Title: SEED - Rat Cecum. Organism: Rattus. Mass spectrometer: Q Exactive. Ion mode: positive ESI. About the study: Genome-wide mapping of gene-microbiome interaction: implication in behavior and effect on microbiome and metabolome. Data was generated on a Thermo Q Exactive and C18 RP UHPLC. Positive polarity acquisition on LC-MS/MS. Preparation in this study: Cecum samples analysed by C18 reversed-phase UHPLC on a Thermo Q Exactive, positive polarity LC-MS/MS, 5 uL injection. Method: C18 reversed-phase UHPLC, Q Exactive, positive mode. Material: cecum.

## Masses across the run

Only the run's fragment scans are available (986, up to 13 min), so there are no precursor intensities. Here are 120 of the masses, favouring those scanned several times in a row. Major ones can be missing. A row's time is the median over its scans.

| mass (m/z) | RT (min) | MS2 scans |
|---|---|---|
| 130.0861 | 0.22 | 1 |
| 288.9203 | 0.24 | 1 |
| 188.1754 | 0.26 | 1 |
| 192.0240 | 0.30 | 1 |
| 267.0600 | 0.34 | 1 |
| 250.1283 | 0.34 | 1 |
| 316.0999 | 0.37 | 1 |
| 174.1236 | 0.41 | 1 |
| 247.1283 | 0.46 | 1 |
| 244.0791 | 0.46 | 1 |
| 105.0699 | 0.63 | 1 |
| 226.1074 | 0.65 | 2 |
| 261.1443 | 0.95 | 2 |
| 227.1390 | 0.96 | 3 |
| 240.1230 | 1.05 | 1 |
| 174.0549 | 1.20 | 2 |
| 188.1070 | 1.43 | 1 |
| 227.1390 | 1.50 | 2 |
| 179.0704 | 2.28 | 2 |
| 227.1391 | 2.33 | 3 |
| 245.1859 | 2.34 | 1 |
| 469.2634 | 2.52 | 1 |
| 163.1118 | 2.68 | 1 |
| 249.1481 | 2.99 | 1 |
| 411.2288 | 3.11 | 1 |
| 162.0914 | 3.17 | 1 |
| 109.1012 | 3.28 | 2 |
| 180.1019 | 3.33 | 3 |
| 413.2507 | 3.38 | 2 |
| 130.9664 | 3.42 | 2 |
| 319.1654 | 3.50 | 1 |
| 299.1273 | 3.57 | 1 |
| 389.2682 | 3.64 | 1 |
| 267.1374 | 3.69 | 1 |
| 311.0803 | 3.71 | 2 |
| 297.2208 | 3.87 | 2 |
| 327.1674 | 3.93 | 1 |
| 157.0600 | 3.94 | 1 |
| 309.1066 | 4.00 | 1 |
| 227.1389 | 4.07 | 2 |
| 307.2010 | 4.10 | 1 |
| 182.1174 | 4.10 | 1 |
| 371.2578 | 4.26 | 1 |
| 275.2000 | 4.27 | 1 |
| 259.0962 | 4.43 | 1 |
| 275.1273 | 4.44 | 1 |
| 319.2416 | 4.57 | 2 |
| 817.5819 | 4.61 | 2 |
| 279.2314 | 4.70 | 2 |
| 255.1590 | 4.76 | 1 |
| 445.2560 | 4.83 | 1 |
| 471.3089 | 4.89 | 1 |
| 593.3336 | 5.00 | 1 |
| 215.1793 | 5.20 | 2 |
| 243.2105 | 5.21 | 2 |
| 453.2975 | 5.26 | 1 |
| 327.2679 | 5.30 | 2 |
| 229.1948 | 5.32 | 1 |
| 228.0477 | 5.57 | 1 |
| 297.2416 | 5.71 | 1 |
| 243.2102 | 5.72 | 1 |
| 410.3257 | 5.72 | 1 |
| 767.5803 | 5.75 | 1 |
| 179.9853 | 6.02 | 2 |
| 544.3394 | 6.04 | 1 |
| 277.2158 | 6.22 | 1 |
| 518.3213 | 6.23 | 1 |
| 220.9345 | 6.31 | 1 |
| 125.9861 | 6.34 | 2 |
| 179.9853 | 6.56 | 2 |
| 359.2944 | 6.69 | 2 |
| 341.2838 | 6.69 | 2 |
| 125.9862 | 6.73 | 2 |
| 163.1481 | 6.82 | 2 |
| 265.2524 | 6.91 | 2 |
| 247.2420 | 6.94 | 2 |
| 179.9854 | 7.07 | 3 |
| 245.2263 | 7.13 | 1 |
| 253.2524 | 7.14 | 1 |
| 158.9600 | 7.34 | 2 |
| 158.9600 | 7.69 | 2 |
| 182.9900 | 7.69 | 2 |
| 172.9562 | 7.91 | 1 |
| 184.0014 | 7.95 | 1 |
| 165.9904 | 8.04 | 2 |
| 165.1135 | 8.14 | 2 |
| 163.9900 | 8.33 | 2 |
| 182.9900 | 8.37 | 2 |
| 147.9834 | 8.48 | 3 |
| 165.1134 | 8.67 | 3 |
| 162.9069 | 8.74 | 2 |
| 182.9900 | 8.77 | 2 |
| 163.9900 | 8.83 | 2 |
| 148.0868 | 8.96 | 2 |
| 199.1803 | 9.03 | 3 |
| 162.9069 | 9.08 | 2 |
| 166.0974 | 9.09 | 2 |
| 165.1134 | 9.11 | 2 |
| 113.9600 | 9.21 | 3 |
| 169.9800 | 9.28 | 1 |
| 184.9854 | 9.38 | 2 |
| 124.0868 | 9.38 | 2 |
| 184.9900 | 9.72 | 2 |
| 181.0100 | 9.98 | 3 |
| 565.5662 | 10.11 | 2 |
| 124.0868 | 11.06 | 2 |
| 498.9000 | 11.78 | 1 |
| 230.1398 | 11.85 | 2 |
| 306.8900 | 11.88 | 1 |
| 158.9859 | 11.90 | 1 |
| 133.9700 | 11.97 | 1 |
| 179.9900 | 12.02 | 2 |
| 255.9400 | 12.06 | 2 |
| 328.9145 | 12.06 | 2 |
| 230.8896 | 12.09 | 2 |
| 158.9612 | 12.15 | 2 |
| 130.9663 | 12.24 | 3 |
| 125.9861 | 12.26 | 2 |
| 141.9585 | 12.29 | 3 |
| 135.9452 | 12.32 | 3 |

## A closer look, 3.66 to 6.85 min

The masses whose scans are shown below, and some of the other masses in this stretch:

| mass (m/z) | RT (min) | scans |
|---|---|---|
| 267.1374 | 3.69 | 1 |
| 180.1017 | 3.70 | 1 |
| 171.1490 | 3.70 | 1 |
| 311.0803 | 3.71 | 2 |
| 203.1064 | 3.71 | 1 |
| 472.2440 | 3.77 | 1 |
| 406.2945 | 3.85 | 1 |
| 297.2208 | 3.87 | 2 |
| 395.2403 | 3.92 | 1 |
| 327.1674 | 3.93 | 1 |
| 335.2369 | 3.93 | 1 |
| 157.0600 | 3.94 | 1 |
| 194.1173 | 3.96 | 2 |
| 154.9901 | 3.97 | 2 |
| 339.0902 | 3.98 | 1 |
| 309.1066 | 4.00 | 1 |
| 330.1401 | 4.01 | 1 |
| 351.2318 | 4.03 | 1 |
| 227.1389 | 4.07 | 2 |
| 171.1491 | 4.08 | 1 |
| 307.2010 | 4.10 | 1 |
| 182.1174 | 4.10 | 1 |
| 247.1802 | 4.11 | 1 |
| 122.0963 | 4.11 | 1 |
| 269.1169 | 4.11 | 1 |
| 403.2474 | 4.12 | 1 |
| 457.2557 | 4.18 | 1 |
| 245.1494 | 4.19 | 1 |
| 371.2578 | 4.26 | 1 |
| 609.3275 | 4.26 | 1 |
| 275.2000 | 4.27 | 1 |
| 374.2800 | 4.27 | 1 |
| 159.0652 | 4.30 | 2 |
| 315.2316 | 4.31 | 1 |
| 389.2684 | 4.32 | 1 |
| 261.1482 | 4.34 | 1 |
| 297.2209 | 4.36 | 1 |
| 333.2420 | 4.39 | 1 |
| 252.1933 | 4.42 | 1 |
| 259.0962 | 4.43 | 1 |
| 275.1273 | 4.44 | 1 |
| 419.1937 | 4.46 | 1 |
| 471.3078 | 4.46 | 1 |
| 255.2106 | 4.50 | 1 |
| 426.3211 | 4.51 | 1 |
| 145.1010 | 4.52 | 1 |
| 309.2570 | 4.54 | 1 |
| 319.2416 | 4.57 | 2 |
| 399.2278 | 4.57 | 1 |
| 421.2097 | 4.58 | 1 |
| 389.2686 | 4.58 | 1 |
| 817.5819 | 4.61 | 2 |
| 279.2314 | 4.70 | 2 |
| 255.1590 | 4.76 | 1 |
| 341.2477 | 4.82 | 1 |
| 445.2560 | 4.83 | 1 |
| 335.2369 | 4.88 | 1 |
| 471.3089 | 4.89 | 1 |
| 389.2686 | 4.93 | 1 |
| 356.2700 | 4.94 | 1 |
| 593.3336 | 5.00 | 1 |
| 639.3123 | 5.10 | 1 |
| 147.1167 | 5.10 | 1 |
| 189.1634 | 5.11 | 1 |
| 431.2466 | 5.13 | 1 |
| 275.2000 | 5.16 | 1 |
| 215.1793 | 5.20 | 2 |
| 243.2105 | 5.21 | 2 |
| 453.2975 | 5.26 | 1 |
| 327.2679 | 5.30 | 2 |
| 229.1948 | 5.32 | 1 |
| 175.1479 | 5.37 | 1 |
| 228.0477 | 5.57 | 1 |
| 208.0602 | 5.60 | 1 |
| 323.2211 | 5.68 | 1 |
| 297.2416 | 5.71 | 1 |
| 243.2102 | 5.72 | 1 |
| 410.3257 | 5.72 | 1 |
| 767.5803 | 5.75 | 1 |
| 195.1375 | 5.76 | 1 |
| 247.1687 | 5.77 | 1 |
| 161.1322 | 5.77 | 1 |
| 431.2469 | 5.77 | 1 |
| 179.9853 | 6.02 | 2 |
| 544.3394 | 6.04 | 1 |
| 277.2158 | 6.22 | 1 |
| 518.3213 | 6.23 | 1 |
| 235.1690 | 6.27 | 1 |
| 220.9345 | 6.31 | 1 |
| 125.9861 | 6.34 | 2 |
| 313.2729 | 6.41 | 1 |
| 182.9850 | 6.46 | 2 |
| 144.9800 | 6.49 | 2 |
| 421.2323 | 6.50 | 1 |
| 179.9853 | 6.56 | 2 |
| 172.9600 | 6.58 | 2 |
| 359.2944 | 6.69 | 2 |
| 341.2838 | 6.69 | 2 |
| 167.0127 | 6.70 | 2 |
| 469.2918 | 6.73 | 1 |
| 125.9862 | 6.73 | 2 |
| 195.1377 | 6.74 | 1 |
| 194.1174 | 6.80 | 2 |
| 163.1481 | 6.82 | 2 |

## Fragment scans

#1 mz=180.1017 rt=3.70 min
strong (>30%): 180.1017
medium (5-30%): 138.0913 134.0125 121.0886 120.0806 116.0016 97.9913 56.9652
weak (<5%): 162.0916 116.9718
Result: Composition C10H14NO2+; not identified further.

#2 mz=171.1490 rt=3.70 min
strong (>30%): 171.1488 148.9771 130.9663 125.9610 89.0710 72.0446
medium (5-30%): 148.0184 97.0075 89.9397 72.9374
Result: Tentative composition C9H19N2O+.

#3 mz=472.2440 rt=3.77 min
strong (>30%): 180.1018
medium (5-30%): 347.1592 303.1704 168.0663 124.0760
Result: By mass alone: 124.0760 C7H10NO+. Candidate ion formulas, none certain: C25H34N3O6+, score 0.30.

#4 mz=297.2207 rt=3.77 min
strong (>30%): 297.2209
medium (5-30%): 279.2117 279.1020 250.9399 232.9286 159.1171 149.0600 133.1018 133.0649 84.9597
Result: Tentative composition C21H29O+.

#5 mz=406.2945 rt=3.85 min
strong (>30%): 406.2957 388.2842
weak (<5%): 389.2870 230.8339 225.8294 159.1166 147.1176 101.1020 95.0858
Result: Ion C24H40NO4+, likely [M+H]+ of C24H39NO4; structure open.
Possible structures for C24H39NO4 [M+H]+ (probability): 14% CC(CCC(=O)O)C1CCC2C3NC(=O)CC4CC(O)CCC4(C)C3CCC12C | 10% CC(CCC(=O)O)C1CCC2C3C(=NO)CC4CC(O)CCC4(C)C3CCC12C | 4% CC(CCC(=O)O)C1CCC2C3CCC4CC(O)CCC4(C)C3CC(=O)NC12C | 72% not listed
Assigned peaks: 95.0858 C7H11+ | 147.1176 C11H15+ | 159.1166 C12H15+ | 388.2842 C24H38NO3+ loss of H2O | 406.2957 C24H40NO4+ (precursor)

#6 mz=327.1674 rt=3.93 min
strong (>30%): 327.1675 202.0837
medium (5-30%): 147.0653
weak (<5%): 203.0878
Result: Tentative composition C17H24N2NaO3+.
Assigned peaks: 202.0837 C10H13NNaO2+ | 327.1675 C17H24N2NaO3+ (precursor)

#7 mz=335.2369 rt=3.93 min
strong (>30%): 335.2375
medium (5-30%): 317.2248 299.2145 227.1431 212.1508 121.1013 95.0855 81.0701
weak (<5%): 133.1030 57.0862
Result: Tentative composition C24H31O+.

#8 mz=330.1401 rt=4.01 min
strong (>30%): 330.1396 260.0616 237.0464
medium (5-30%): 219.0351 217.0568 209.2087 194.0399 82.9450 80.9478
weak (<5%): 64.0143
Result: Ion C12H20N5O6+, likely [2M+NH4]+ of C6H8N2O3; structure open. Likely class: Diazines. Another ion of the same compound would help confirm this.
Assigned peaks: 194.0399 C4H8N3O6+ | 217.0568 C6H9N4O5+ | 219.0351 C5H7N4O6+ | 260.0616 C7H10N5O6+ loss of C5H10 | 330.1396 C12H20N5O6+ (precursor)

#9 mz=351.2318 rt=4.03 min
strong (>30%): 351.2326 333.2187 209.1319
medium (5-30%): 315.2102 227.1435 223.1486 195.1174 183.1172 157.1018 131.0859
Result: Tentative composition C24H31O2+.
Possible structures for C24H34O4 [M+H-2H2O]+ (probability): 14% 12alpha-hydroxy-3-oxochola-4,6-dien-24-oate, CC(CCC(=O)O)C1CCC2C3C=CC4=CC(=O)CCC4(C)C3CC(O)C12C | 86% not listed
Assigned peaks: 131.0859 C10H11+ | 157.1018 C12H13+ | 183.1172 C14H15+ | 195.1174 C15H15+ | 209.1319 C16H17+ | 223.1486 C17H19+ | 227.1435 C16H19O+ | 315.2102 C24H27+ loss of 2 H2O | 351.2326 C24H31O2+ (precursor)

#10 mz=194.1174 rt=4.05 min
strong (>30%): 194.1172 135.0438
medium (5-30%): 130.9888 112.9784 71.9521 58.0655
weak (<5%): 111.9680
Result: Ion C11H16NO2+, likely [M]+ of C11H16NO2; structure open.
Possible structures for C11H16NO2 [M]+ (probability): 48% (4-carboxyphenyl)methyl-trimethylazanium, C[N+](C)(C)Cc1ccc(C(=O)O)cc1 | 3% (3-carboxyphenyl)methyl-trimethylazanium, C[N+](C)(C)Cc1cccc(C(=O)O)c1 | 49% not listed
Assigned peaks: 58.0655 C3H8N+ | 135.0438 C8H7O2+ loss of C3H9N | 194.1172 C11H16NO2+ (precursor)

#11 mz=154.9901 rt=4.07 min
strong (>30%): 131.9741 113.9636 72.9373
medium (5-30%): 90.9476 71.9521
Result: Reads as inorganic or metal-containing ion.

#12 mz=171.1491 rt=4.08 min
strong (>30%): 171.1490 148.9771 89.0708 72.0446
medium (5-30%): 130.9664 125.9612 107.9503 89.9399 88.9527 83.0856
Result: Tentative composition C9H19N2O+.

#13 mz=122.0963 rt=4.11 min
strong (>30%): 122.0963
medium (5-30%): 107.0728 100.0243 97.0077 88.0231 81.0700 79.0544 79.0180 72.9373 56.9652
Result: Composition C8H12N+; not identified further.

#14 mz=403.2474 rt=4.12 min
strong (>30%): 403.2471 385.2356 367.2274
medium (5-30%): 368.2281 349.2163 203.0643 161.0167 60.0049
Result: [M+H]+ of C24H34O5; a weak lead is Gamabufotalin, CC12CCC(O)CC1CCC1C2C(O)CC2(C)C(c3ccc(=O)oc3)CCC12O or something close to it. Likely class: Steroids and steroid derivatives.
Possible structures for C24H34O5 [M+H]+ (probability): 39% Gamabufotalin, CC12CCC(O)CC1CCC1C2C(O)CC2(C)C(c3ccc(=O)oc3)CCC12O | 16% Telocinobufagin, CC12CCC(O)CC1(O)CCC1C2CCC2(C)C(c3ccc(=O)oc3)CCC12O | 6% CC12CCC(O)CC1CCC1C2(O)CCC2(C)C(c3ccc(=O)oc3)CCC12O | 3% Bufogenin B, CC12CCC(O)CC1CCC1C2CCC2(C)C(c3ccc(=O)oc3)C(O)CC12O | 3% 12alpha-hydroxybufalin, CC12CCC(O)CC1CCC1C2CC(O)C2(C)C(c3ccc(=O)oc3)CCC12O | 33% not listed
Assigned peaks: 349.2163 C24H29O2+ loss of 3 H2O | 367.2274 C24H31O3+ loss of 2 H2O | 385.2356 C24H33O4+ loss of H2O | 403.2471 C24H35O5+ (precursor)

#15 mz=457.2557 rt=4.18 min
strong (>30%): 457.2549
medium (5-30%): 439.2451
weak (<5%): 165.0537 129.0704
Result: Ion C25H38NaO6+, likely [M+Na]+ of C25H38O6; structure open.
Assigned peaks: 129.0704 C10H9+ | 165.0537 C9H9O3+ | 439.2451 C25H36NaO5+ loss of H2O | 457.2549 C25H38NaO6+ (precursor)

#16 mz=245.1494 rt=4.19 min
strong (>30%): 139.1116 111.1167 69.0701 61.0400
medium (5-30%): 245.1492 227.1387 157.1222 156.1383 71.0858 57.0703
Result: Tentatively 2-(carbamoylcarbamoyl)-2-ethyl-3-methylhexanoic acid, CCCC(C)C(CC)(C(=O)O)C(=O)NC(N)=O (C11H20N2O4, [M+H]+). Likely class: Carboxylic acids and derivatives.
Possible structures for C11H20N2O4 [M+H]+ (probability): 67% 2-(carbamoylcarbamoyl)-2-ethyl-3-methylhexanoic acid, CCCC(C)C(CC)(C(=O)O)C(=O)NC(N)=O | 33% not listed
Assigned peaks: 57.0703 C4H9+ | 69.0701 C5H9+ | 71.0858 C5H11+ | 111.1167 C8H15+ | 139.1116 C9H15O+ | 156.1383 C9H18NO+ loss of C2H3NO3 | 157.1222 C9H17O2+ loss of C2H4N2O2 | 227.1387 C11H19N2O3+ loss of H2O | 245.1492 C11H21N2O4+ (precursor)

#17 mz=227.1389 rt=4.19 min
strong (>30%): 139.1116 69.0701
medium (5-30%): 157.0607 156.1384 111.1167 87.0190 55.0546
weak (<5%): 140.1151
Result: Tentatively pentobarbital, CCCC(C)C1(CC)C(=O)NC(=O)NC1=O (C11H18N2O3, [M+H]+). Likely class: Diazines.
Possible structures for C11H18N2O3 [M+H]+ (probability): 66% pentobarbital, CCCC(C)C1(CC)C(=O)NC(=O)NC1=O | 20% Amobarbital, CCC1(CCC(C)C)C(=O)N=C(O)NC1=O | 14% not listed
Assigned peaks: 55.0546 C4H7+ | 69.0701 C5H9+ | 87.0190 C2H3N2O2+ | 111.1167 C8H15+ | 139.1116 C9H15O+ loss of C2H4N2O2 | 156.1384 C9H18NO+ loss of C2HNO2 | 157.0607 C6H9N2O3+ loss of C5H10

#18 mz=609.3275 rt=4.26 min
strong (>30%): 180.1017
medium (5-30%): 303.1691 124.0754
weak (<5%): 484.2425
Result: Ion C33H45N4O7+, likely [M+H]+ of C33H44N4O7; structure open. Likely class: Tetrapyrroles and derivatives.
Assigned peaks: 124.0754 C7H10NO+ | 180.1017 C10H14NO2+ | 303.1691 C17H23N2O3+ | 484.2425 C26H34N3O6+

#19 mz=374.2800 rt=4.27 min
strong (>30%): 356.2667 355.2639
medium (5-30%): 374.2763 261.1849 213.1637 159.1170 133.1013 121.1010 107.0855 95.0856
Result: By mass alone: 159.1170 C12H15+, 133.1013 C10H13+, 121.1010 C9H13+, 107.0855 C8H11+, 95.0856 C7H11+.

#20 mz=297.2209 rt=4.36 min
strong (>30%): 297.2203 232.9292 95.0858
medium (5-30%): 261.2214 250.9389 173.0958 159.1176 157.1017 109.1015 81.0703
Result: Composition C21H29O+; not identified further. Likely class: Steroids and steroid derivatives.
Possible structures (probability): 14% 16-Dehydropregnenolone, CC(=O)C1=CCC2C3CC=C4CC(O)CCC4(C)C3CCC12C as [M+H-H2O]+ | 10% CC(=O)C1=CCC2C3=CC=C4CCCCC4(C)C3CCC12C as [M+H]+ | 4% CC(O)C1CCC2C3C(=O)C=C4CC(O)CCC4(C)C3CCC12C as [M+H-2H2O]+ | 3% CC=C1C(=O)CC2C3CC=C4CC(O)CCC4(C)C3CCC12C as [M+H-H2O]+ | 69% not listed
Assigned peaks: 81.0703 C6H9+ | 95.0858 C7H11+ | 109.1015 C8H13+ | 157.1017 C12H13+ | 159.1176 C12H15+ | 173.0958 C12H13O+ | 297.2203 C21H29O+ (precursor)

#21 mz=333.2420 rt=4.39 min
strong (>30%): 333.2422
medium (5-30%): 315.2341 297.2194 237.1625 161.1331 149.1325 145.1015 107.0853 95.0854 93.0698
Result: Composition C21H33O3+; not identified further. Likely class: Steroids and steroid derivatives.
Possible structures for C21H32O3 [M+H]+ (probability): 14% 17alpha-hydroxypregnenolone, CC(=O)C1(O)CCC2C3CC=C4CC(O)CCC4(C)C3CCC21C | 13% Alfaxalone, CC(=O)C1CCC2C3CCC4CC(O)CCC4(C)C3C(=O)CC12C | 10% oxymetholone, CC12CC(=CO)C(=O)CC1CCC1C2CCC2(C)C1CCC2(C)O | 4% CC(=O)C1CCC2C3CCC4CCC(O)CC4(C)C3C(=O)CC12C | 4% CC12CCC(O)CC1CCC1C2CCC2(C)C(C(=O)C=O)CCC12 | 55% not listed
Assigned peaks: 93.0698 C7H9+ | 95.0854 C7H11+ | 107.0853 C8H11+ | 145.1015 C11H13+ | 149.1325 C11H17+ | 161.1331 C12H17+ | 333.2422 C21H33O3+ (precursor)

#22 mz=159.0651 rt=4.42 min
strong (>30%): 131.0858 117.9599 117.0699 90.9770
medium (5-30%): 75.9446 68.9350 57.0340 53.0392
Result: Reads as inorganic or metal-containing ion. A better scan would help confirm this.

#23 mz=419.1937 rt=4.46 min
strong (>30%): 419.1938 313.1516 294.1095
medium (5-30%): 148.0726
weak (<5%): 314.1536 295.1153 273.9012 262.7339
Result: Tentative composition C23H28N2NaO4+.
Assigned peaks: 148.0726 C7H11NNaO+ | 294.1095 C16H17NNaO3+ | 313.1516 C16H22N2NaO3+ | 419.1938 C23H28N2NaO4+ (precursor)

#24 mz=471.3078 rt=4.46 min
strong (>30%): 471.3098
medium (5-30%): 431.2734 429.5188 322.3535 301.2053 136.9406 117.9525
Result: Tentative composition C29H43O5+. A better scan would help confirm this.

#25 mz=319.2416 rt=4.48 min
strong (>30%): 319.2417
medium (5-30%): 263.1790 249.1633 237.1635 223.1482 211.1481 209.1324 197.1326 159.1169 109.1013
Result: Tentative composition C24H31+.
Assigned peaks: 109.1013 C8H13+ | 159.1169 C12H15+ | 197.1326 C15H17+ | 209.1324 C16H17+ | 211.1481 C16H19+ | 223.1482 C17H19+ loss of C7H12 | 237.1635 C18H21+ loss of C6H10 | 249.1633 C19H21+ loss of C5H10 | 263.1790 C20H23+ loss of C4H8 | 319.2417 C24H31+ (precursor)

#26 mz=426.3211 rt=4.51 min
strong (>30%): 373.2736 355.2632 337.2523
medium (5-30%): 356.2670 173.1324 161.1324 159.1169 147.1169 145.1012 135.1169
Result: Likely Muricholic acid, CC(CCC(=O)O)C1CCC2C3C(O)C(O)C4CC(O)CCC4(C)C3CCC12C (C24H40O5, [M+NH4]+). Likely class: Steroids and steroid derivatives.
Possible structures for C24H40O5 [M+NH4]+ (probability): 73% Muricholic acid, CC(CCC(=O)O)C1CCC2C3C(O)C(O)C4CC(O)CCC4(C)C3CCC12C | 5% CC(CCC(=O)O)C1CCC2C3C(O)CC4CC(O)CCC4(C)C3C(O)CC12C | 22% not listed
Assigned peaks: 135.1169 C10H15+ | 145.1012 C11H13+ | 147.1169 C11H15+ | 159.1169 C12H15+ | 161.1324 C12H17+ | 173.1324 C13H17+ | 337.2523 C24H33O+ | 355.2632 C24H35O2+ | 373.2736 C24H37O3+ loss of 2 H2O + NH3

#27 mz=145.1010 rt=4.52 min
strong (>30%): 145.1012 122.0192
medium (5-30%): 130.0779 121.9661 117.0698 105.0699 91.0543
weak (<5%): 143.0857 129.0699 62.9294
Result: Composition C11H13+; not identified further.

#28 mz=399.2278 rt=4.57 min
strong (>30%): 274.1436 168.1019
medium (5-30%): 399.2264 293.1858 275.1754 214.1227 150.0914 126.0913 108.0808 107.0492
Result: Ion C23H31N2O4+, likely [M+H]+ of C23H30N2O4; structure open.
Assigned peaks: 107.0492 C7H7O+ | 108.0808 C7H10N+ | 126.0913 C7H12NO+ | 150.0914 C9H12NO+ | 168.1019 C9H14NO2+ | 214.1227 C14H16NO+ | 274.1436 C16H20NO3+ | 275.1754 C16H23N2O2+ | 293.1858 C16H25N2O3+ | 399.2264 C23H31N2O4+ (precursor)

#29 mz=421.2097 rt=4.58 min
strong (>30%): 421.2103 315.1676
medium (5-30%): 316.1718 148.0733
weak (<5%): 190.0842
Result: Appears at about the same time as scan 28, and together they fit one molecule, C23H30N2O4, as [M+H]+ there and [M+Na]+ here. That would make the ion C23H30N2NaO4+.
Assigned peaks: 148.0733 C7H11NNaO+ | 190.0842 C9H13NNaO2+ | 315.1676 C16H24N2NaO3+ | 421.2103 C23H30N2NaO4+ (precursor)

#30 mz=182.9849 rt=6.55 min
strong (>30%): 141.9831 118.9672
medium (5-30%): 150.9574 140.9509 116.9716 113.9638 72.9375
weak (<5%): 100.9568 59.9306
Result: Reads as inorganic or metal-containing ion.

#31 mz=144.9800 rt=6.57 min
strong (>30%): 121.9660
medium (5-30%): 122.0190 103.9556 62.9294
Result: Reads as inorganic or metal-containing ion.

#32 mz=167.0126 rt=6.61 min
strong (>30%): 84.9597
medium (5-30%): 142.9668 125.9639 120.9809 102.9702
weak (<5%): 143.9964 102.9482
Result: Reads as inorganic or metal-containing ion.

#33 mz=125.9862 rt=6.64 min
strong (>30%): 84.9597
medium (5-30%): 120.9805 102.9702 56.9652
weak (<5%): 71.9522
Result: Probably not a sample metabolite as such: calcium adduct ion, CaC3H4NO2+.

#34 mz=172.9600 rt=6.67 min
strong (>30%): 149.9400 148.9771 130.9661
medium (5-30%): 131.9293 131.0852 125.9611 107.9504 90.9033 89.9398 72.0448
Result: Reads as inorganic or metal-containing ion.

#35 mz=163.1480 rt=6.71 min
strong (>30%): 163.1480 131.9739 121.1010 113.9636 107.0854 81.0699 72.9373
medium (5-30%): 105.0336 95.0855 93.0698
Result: Composition C12H19+; not identified further.

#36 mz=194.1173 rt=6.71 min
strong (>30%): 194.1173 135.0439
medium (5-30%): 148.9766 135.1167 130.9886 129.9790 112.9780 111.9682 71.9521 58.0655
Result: Ion C11H16NO2+, likely [M]+ of C11H16NO2; structure open.
Possible structures for C11H16NO2 [M]+ (probability): 48% (4-carboxyphenyl)methyl-trimethylazanium, C[N+](C)(C)Cc1ccc(C(=O)O)cc1 | 3% (3-carboxyphenyl)methyl-trimethylazanium, C[N+](C)(C)Cc1cccc(C(=O)O)c1 | 49% not listed
Assigned peaks: 58.0655 C3H8N+ | 135.0439 C8H7O2+ loss of C3H9N | 135.1167 C10H15+ loss of CHNO2 | 194.1173 C11H16NO2+ (precursor)

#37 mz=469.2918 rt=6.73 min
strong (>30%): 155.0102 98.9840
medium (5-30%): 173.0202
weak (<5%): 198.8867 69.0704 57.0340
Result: Tentatively the lipid LPG O-16:1 (C22H45O8P, [M+H]+).
Assigned peaks: 57.0340 C3H5O+ | 69.0704 C5H9+ | 98.9840 H4O4P+ | 155.0102 C3H8O5P+ | 173.0202 C3H10O6P+

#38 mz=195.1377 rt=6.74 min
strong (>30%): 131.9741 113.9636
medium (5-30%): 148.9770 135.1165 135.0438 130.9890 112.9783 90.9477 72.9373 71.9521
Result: Ion C12H19O2+, likely [M+H]+ of C12H18O2; structure open. Much of the strong signal is not assigned to this ion.

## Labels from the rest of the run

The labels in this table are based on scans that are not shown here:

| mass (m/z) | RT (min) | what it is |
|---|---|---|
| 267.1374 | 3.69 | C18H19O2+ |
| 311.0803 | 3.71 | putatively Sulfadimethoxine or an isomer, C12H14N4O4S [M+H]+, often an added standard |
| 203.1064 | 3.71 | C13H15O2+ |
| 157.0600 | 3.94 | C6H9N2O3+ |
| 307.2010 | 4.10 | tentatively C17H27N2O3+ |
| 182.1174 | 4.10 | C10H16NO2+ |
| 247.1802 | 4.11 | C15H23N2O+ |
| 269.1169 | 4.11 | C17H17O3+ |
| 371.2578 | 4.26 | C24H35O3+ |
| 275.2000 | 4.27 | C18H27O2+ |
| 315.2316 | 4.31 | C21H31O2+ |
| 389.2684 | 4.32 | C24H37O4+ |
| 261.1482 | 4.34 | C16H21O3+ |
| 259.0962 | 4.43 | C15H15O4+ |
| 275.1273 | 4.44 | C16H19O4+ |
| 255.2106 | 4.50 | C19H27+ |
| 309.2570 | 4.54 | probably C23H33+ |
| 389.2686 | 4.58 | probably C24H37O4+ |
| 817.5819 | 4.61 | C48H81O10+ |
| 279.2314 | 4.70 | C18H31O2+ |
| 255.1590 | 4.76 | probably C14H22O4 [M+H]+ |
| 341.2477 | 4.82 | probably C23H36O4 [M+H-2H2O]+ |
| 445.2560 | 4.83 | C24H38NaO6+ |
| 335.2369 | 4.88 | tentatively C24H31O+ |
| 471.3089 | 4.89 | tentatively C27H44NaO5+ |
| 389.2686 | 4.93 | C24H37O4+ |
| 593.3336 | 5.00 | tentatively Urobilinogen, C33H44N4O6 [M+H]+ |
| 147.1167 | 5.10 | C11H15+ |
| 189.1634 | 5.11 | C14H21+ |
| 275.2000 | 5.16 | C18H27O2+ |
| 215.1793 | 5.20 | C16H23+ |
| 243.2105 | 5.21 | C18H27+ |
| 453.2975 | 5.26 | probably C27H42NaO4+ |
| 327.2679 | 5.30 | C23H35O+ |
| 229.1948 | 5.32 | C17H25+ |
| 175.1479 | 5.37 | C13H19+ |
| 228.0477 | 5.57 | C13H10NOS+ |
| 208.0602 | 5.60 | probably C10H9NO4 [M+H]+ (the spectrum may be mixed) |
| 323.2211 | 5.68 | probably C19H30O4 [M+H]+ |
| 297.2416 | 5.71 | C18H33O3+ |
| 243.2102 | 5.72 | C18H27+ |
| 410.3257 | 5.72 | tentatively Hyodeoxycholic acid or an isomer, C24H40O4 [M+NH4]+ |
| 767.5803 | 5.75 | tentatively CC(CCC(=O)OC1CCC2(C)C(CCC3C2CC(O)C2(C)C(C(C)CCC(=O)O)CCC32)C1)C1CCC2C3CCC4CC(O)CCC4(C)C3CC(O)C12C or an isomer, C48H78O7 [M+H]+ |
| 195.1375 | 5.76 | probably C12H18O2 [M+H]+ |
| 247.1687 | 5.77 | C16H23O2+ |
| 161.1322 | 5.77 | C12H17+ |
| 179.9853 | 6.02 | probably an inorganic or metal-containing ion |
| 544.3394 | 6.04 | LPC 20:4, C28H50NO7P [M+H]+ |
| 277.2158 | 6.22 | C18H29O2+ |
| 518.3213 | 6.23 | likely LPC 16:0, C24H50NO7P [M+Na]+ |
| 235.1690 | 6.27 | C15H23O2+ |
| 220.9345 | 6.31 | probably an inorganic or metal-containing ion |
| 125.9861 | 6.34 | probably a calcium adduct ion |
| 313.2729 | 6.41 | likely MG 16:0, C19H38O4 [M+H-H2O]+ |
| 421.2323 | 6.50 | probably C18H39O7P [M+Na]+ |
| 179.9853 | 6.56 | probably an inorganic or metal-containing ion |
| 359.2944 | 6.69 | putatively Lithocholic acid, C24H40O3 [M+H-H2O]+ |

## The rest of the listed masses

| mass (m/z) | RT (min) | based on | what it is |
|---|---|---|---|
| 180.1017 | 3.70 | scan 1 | probably C10H14NO2+ |
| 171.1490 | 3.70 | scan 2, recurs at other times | tentatively C9H19N2O+ (perhaps background, or a peak's tail) |
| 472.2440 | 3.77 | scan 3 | not assigned |
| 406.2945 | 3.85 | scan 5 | probably C24H39NO4 [M+H]+ |
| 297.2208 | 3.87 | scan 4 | tentatively C21H29O+ |
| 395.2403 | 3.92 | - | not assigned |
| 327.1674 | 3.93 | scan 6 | tentatively C17H24N2NaO3+ |
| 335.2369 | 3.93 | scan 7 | tentatively C24H31O+ |
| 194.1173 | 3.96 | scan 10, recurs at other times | probably C11H16NO2 [M]+ (perhaps background, or a peak's tail) |
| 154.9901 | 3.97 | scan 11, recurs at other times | probably an inorganic or metal-containing ion (perhaps background, or a peak's tail) |
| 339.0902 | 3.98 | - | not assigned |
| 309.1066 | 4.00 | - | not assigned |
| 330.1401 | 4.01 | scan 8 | probably C6H8N2O3 [2M+NH4]+ |
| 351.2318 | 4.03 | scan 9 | tentatively C24H31O2+ |
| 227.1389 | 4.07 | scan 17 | tentatively pentobarbital, C11H18N2O3 [M+H]+ |
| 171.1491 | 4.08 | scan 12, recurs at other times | tentatively C9H19N2O+ (perhaps background, or a peak's tail) |
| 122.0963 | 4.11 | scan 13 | probably C8H12N+ |
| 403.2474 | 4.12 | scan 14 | tentatively Gamabufotalin or an isomer, C24H34O5 [M+H]+ |
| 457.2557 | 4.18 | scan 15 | probably C25H38O6 [M+Na]+ |
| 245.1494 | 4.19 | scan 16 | tentatively 2-(carbamoylcarbamoyl)-2-ethyl-3-methylhexanoic acid, C11H20N2O4 [M+H]+ |
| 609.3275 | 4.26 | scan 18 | probably C33H44N4O7 [M+H]+ |
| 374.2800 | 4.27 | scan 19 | not assigned |
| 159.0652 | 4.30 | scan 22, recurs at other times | probably an inorganic or metal-containing ion (perhaps background, or a peak's tail) |
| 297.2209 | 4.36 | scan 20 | C21H29O+ |
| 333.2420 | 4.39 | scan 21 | C21H33O3+ |
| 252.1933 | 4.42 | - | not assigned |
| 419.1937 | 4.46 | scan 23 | tentatively C23H28N2NaO4+ |
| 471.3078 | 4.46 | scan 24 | tentatively C29H43O5+ |
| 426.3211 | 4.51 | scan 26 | likely Muricholic acid, C24H40O5 [M+NH4]+ |
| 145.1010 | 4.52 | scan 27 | probably C11H13+ |
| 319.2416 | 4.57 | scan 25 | tentatively C24H31+ |
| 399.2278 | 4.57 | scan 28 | probably C23H30N2O4 [M+H]+ |
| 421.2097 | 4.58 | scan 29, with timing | probably [M+Na]+ of the molecule that gives 399.2278 (C23H30N2O4) |
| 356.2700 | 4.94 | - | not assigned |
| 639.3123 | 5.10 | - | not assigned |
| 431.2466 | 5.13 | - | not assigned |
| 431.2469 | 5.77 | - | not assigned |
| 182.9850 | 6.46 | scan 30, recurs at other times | probably an inorganic or metal-containing ion (perhaps background, or a peak's tail) |
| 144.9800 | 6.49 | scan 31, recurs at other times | probably an inorganic or metal-containing ion (perhaps background, or a peak's tail) |
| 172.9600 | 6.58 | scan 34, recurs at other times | probably an inorganic or metal-containing ion (perhaps background, or a peak's tail) |
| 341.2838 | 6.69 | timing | probably [M+H-2H2O]+ of the molecule that gives 359.2944 (putatively Lithocholic acid) |
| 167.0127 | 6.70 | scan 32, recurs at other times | probably an inorganic or metal-containing ion (perhaps background, or a peak's tail) |
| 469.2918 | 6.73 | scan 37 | tentatively LPG O-16:1, C22H45O8P [M+H]+ |
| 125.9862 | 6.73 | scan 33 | probably a calcium adduct ion |
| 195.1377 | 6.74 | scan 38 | probably C12H18O2 [M+H]+ (the spectrum may be mixed) |
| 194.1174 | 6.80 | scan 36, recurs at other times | probably C11H16NO2 [M]+ (perhaps background, or a peak's tail) |
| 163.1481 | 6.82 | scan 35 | probably C12H19+ |

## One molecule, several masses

- At 4.57 min, 2 masses probably come from one molecule, C23H30N2O4: 399.2278 [M+H]+ and 421.2097 [M+Na]+.
- At 6.69 min, 2 masses probably come from one molecule, putatively Lithocholic acid (C24H40O3): 359.2944 [M+H-H2O]+ and 341.2838 [M+H-2H2O]+.